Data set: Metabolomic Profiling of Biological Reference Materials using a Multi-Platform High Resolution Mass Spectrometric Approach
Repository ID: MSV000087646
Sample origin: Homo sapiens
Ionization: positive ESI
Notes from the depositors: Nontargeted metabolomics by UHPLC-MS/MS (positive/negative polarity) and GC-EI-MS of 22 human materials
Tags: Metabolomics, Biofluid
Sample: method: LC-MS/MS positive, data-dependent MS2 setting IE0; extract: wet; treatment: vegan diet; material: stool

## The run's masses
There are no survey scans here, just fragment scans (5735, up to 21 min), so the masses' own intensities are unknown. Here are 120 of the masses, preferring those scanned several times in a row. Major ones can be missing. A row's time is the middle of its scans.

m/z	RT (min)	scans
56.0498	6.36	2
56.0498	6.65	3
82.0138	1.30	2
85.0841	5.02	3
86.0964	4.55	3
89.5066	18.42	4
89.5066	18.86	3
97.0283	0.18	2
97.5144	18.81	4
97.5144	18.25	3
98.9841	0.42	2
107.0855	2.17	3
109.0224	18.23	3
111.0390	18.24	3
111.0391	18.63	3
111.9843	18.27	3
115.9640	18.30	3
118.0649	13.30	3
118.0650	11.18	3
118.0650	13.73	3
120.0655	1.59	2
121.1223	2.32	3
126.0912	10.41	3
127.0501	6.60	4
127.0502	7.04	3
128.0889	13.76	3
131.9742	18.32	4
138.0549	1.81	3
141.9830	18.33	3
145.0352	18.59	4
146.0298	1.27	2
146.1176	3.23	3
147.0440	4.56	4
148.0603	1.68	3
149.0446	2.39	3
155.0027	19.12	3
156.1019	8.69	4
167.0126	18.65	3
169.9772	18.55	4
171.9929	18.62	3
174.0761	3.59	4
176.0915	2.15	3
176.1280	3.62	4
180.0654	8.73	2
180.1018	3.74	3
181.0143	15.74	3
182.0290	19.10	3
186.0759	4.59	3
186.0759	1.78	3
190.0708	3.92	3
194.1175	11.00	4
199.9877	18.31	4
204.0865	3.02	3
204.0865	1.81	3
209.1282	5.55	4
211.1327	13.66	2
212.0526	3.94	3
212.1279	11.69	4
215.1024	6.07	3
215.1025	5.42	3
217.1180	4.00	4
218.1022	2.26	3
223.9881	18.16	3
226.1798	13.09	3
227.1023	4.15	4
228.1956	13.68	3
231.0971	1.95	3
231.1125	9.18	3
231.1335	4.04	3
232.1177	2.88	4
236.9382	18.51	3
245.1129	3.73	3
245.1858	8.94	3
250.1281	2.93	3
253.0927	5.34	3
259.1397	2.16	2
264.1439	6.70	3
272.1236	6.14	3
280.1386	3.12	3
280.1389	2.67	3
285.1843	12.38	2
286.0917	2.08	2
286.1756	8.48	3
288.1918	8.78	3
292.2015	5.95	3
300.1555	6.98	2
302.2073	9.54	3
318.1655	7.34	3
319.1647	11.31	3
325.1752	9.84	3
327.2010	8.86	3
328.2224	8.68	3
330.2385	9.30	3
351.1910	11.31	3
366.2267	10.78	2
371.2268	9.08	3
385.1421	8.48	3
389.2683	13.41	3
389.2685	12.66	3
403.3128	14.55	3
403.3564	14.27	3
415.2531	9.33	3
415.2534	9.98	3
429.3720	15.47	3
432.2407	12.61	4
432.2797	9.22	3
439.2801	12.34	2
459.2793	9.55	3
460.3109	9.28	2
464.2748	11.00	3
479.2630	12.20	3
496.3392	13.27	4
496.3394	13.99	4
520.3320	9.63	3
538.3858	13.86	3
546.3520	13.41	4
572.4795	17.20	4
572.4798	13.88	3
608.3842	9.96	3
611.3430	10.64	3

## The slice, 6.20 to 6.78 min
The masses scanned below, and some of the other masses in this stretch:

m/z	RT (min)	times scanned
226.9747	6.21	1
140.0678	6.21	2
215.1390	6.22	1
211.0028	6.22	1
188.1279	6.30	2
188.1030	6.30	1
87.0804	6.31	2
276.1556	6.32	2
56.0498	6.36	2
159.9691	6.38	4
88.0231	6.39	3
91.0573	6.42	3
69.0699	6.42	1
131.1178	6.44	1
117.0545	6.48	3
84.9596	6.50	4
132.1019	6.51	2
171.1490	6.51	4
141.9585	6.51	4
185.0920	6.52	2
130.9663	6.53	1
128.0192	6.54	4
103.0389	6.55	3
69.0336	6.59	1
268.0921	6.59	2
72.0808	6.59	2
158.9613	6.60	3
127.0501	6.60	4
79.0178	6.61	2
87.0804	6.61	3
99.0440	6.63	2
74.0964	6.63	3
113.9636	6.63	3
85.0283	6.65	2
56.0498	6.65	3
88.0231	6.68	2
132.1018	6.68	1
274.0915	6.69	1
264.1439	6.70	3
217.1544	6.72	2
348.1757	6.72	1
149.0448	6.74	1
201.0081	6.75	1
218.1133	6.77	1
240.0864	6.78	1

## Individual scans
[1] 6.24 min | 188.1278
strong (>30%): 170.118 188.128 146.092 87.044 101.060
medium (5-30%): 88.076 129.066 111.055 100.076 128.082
Likely formula C9H17NO3 ([M+H]+, ion C9H18NO3+). (p = 0.86).
Peak assignments: m/z 87.044 C4H7O2+ | m/z 88.076 C4H10NO+ | m/z 100.076 C5H10NO+ loss of C4H8O2 | m/z 101.060 C5H9O2+ loss of C4H9NO | m/z 170.118 C9H16NO2+ loss of H2O | m/z 188.128 C9H18NO3+ (precursor)

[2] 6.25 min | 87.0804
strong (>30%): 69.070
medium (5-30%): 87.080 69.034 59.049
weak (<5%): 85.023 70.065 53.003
Likely formula C5H10O ([M+H]+, ion C5H11O+). (p = 0.87).
Possible structures for C5H10O [M+H]+ (probability): Pentanal, CCCCC=O, p=26% | Cyclopentanol, OC1CCCC1, p=6% | 1-Penten-3-ol, C=CC(O)CC, p=5% | Tetrahydropyran, C1CCOCC1, p=5% | something else, p=58%
Peak assignments: m/z 59.049 C3H7O+ loss of C2H4 | m/z 69.070 C5H9+ loss of H2O | m/z 87.080 C5H11O+ (precursor)

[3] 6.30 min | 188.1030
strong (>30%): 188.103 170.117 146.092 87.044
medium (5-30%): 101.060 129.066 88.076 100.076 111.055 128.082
Likely formula C7H13N3O3 ([M+H]+, ion C7H14N3O3+). (p = 0.97).
Possible structures for C7H13N3O3 [M+H]+ (probability): CC(=O)NC(=N)NCCCC(=O)O (in silico), p=7% | CC(=O)OC(=O)CCCN=C(N)N (in silico), p=4% | something else, p=89%
Peak assignments: m/z 87.044 C4H7O2+ | m/z 88.076 C4H10NO+ | m/z 100.076 C5H10NO+ loss of C2H4N2O2 | m/z 101.060 C5H9O2+ loss of C2H5N3O | m/z 111.055 C5H7N2O+ loss of C2H7NO2 | m/z 128.082 C5H10N3O+ loss of C2H4O2 | m/z 129.066 C5H9N2O2+ loss of C2H5NO | m/z 146.092 C5H12N3O2+ loss of C2H2O | m/z 188.103 C7H14N3O3+ (precursor)

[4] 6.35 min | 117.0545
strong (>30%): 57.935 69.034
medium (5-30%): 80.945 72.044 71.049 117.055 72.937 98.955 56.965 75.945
Likely formula C5H8O3 ([M+H]+, ion C5H9O3+).

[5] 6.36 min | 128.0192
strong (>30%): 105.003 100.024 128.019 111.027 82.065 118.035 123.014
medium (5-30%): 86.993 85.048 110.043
Likely magnesium adduct ion: MgC3H6NO3+. (p = 0.67)

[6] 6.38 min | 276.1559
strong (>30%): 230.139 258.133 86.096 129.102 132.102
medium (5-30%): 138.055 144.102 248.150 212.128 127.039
Ion formula probably C11H22N3O5+.

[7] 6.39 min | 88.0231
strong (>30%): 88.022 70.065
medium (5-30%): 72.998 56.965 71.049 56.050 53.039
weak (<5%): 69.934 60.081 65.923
Low-mass fragments fit 56.050 C3H6N+. No formula scored well. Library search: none.

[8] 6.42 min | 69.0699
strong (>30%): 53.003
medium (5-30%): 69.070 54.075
Ion formula probably C5H9+. This scan alone may not settle the call.

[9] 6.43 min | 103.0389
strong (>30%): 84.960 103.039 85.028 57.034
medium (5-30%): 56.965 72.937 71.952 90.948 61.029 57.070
Likely formula C4H6O3 ([M+H]+, ion C4H7O3+).

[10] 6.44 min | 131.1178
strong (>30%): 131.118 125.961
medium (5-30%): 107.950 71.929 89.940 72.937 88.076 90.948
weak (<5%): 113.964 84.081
Ion formula C6H15N2O+; adduct and structure open.

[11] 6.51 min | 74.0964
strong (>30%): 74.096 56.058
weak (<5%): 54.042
Ion formula C4H12N+; adduct and structure open.

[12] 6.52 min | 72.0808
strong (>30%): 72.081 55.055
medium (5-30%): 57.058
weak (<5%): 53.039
Ion formula C4H10N+; adduct and structure open. (p = 1.00).
Peak assignments: m/z 55.055 C4H7+ loss of NH3 | m/z 72.081 C4H10N+ (precursor)

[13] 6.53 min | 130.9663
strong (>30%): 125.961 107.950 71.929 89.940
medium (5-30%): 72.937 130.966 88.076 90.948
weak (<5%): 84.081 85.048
Reads as inorganic or metal-containing ion. (p = 0.80)

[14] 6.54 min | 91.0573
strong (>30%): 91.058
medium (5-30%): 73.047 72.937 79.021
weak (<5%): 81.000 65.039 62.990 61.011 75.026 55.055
Losses from the precursor: H2O to 73.047. No formula scored well. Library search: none.

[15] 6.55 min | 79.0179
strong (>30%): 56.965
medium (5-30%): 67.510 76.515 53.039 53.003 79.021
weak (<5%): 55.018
Ion formula C5H3O+; adduct and structure open. Another ion of the same compound would help confirm this. Much of the strong signal is not assigned to this ion.

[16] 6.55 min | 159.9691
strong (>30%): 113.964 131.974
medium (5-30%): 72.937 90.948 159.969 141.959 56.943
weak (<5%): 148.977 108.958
Reads as inorganic or metal-containing ion. (p = 0.80)

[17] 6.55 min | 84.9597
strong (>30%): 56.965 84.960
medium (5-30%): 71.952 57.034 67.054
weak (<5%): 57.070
Losses from the precursor: CO to 56.965. No formula scored well. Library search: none.

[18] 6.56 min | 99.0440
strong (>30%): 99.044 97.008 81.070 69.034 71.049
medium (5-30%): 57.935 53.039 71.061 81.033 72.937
Ion formula C5H7O2+; adduct and structure open.

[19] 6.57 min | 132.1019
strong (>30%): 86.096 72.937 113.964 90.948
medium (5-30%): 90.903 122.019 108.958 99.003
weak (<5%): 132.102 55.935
[M+H]+ of C6H13NO2; a weak lead is Leucine, CC(C)CC(N)C(=O)O or something close to it. Much of the strong signal is not assigned to this ion.

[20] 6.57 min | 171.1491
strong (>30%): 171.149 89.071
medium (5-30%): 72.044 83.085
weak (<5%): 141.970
Likely formula C9H18N2O ([M+H]+, ion C9H19N2O+). (p = 0.90).
Possible structures for C9H18N2O [M+H]+ (probability): 3-Cyclohexyl-1,1-dimethylurea, CN(C)C(=O)NC1CCCCC1, p=28% | something else, p=72%
Peak assignments: m/z 72.044 C3H6NO+ loss of C6H13N | m/z 83.085 C6H11+ loss of C3H8N2O | m/z 89.071 C3H9N2O+ loss of C6H10 | m/z 171.149 C9H19N2O+ (precursor)

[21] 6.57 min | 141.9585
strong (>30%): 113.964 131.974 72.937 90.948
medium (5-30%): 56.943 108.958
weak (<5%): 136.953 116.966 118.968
Reads as inorganic or metal-containing ion. (p = 0.80)

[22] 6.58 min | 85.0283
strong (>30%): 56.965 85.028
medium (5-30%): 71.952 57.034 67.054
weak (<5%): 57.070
Likely formula C4H4O2 ([M+H]+, ion C4H5O2+).

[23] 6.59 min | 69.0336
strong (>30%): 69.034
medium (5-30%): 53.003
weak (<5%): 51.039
Ion formula probably C4H5O+. This scan alone may not settle the call. (p = 0.70).
Possible structures for C4H4O [M+H]+ (probability): bicyclo[1.1.0]butan-2-one, O=C1C2CC12, p=8% | cyclobutadienol, OC1=CC=C1, p=3% | something else, p=89%
Peak assignments: m/z 53.003 C3HO+ loss of CH4 | m/z 69.034 C4H5O+ (precursor)

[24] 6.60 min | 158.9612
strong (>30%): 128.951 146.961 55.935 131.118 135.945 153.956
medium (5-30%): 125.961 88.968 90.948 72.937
Reads as inorganic or metal-containing ion. (p = 0.80)

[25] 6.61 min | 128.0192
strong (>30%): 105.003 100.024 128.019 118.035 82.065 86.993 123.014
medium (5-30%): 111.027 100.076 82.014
Likely magnesium adduct ion: MgC3H6NO3+. (p = 0.71)

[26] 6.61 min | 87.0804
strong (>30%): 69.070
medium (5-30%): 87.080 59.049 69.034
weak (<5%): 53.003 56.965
Likely formula C5H10O ([M+H]+, ion C5H11O+). (p = 0.92). Class: Organooxygen compounds. This scan alone may not settle the call.
Possible structures for C5H10O [M+H]+ (probability): Cyclopentanol, OC1CCCC1, p=31% | 2-methyl-3-buten-2-ol, C=CC(C)(C)O, p=5% | something else, p=64%
Peak assignments: m/z 59.049 C3H7O+ loss of C2H4 | m/z 69.070 C5H9+ loss of H2O | m/z 87.080 C5H11O+ (precursor)

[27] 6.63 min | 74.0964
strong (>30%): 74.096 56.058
Ion formula C4H12N+; adduct and structure open.

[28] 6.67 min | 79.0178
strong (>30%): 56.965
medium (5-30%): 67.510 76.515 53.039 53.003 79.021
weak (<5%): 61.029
Ion formula C5H3O+; adduct and structure open. Another ion of the same compound would help confirm this. Much of the strong signal is not assigned to this ion.

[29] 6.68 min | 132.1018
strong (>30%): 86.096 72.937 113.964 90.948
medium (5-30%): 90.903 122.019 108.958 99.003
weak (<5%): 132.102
[M+H]+ of C6H13NO2; a weak lead is Leucine, CC(C)CC(N)C(=O)O or something close to it. Much of the strong signal is not assigned to this ion.

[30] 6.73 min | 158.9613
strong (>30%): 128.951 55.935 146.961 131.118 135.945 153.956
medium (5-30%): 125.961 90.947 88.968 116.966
Reads as inorganic or metal-containing ion. (p = 0.80)

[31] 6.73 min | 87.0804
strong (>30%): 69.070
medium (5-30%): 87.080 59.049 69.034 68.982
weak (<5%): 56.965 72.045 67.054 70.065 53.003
Likely formula C5H10O ([M+H]+, ion C5H11O+). (p = 0.92). Class: Organooxygen compounds. This scan alone may not settle the call.
Possible structures for C5H10O [M+H]+ (probability): Cyclopentanol, OC1CCCC1, p=31% | 2-methyl-3-buten-2-ol, C=CC(C)(C)O, p=5% | something else, p=64%
Peak assignments: m/z 59.049 C3H7O+ loss of C2H4 | m/z 69.070 C5H9+ loss of H2O | m/z 87.080 C5H11O+ (precursor)

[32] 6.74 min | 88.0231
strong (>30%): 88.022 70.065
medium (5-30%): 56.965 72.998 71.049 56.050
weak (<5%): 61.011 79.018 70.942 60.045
Low-mass fragments fit 56.050 C3H6N+. No formula scored well. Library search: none.

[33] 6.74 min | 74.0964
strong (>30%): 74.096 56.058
Ion formula C4H12N+; adduct and structure open.

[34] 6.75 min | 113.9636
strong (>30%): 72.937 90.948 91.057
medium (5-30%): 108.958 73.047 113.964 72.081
Likely iron adduct ion: FeC2H4NO+. (p = 0.97)

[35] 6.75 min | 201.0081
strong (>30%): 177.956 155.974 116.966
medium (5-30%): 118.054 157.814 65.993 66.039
Reads as inorganic or metal-containing ion. (p = 0.80)

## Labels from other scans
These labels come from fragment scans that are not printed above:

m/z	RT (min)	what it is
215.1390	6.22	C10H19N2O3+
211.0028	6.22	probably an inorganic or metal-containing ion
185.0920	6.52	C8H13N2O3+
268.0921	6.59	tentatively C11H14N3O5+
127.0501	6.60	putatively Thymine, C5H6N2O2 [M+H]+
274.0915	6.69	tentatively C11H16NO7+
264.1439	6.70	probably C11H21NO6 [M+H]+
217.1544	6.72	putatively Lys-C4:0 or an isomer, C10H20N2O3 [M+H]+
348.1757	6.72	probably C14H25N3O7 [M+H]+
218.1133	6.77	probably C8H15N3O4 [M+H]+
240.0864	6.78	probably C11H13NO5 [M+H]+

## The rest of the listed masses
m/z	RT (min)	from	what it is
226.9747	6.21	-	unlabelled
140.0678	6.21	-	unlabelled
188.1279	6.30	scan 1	probably C9H17NO3 [M+H]+
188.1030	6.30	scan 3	probably C7H13N3O3 [M+H]+
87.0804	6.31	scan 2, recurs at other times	probably C5H10O [M+H]+ (perhaps background, or a peak's tail)
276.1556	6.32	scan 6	tentatively C11H22N3O5+
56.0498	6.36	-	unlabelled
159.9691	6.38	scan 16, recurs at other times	probably an inorganic or metal-containing ion (perhaps background, or a peak's tail)
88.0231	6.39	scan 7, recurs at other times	unlabelled (perhaps background, or a peak's tail)
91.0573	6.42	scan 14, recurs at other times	unlabelled (perhaps background, or a peak's tail)
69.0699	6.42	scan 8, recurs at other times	tentatively C5H9+ (perhaps background, or a peak's tail)
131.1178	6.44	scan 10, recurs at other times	probably C6H15N2O+ (perhaps background, or a peak's tail)
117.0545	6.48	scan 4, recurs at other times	probably C5H8O3 [M+H]+ (perhaps background, or a peak's tail)
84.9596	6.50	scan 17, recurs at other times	unlabelled (perhaps background, or a peak's tail)
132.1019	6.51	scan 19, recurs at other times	tentatively Leucine or an isomer, C6H13NO2 [M+H]+ (the spectrum may be mixed) (perhaps background, or a peak's tail)
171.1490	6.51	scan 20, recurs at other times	probably C9H18N2O [M+H]+ (perhaps background, or a peak's tail)
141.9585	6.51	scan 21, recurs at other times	probably an inorganic or metal-containing ion (perhaps background, or a peak's tail)
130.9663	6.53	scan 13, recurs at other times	probably an inorganic or metal-containing ion (perhaps background, or a peak's tail)
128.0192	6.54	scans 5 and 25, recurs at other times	probably a magnesium adduct ion (perhaps background, or a peak's tail)
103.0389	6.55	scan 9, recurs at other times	probably C4H6O3 [M+H]+ (perhaps background, or a peak's tail)
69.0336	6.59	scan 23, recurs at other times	tentatively C4H5O+ (perhaps background, or a peak's tail)
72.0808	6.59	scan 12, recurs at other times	C4H10N+ (perhaps background, or a peak's tail)
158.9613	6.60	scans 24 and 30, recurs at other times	probably an inorganic or metal-containing ion (perhaps background, or a peak's tail)
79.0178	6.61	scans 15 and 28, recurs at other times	probably C5H3O+ (the spectrum may be mixed) (perhaps background, or a peak's tail)
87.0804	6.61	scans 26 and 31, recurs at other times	probably C5H10O [M+H]+ (perhaps background, or a peak's tail)
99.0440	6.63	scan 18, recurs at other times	probably C5H7O2+ (perhaps background, or a peak's tail)
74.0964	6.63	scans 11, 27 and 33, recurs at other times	probably C4H12N+ (perhaps background, or a peak's tail)
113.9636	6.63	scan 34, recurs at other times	probably an iron adduct ion (perhaps background, or a peak's tail)
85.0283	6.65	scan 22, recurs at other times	probably C4H4O2 [M+H]+ (perhaps background, or a peak's tail)
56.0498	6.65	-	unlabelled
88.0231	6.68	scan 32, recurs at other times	unlabelled (perhaps background, or a peak's tail)
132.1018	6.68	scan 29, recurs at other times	tentatively Leucine or an isomer, C6H13NO2 [M+H]+ (the spectrum may be mixed) (perhaps background, or a peak's tail)
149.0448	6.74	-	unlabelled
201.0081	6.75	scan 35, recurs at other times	probably an inorganic or metal-containing ion (perhaps background, or a peak's tail)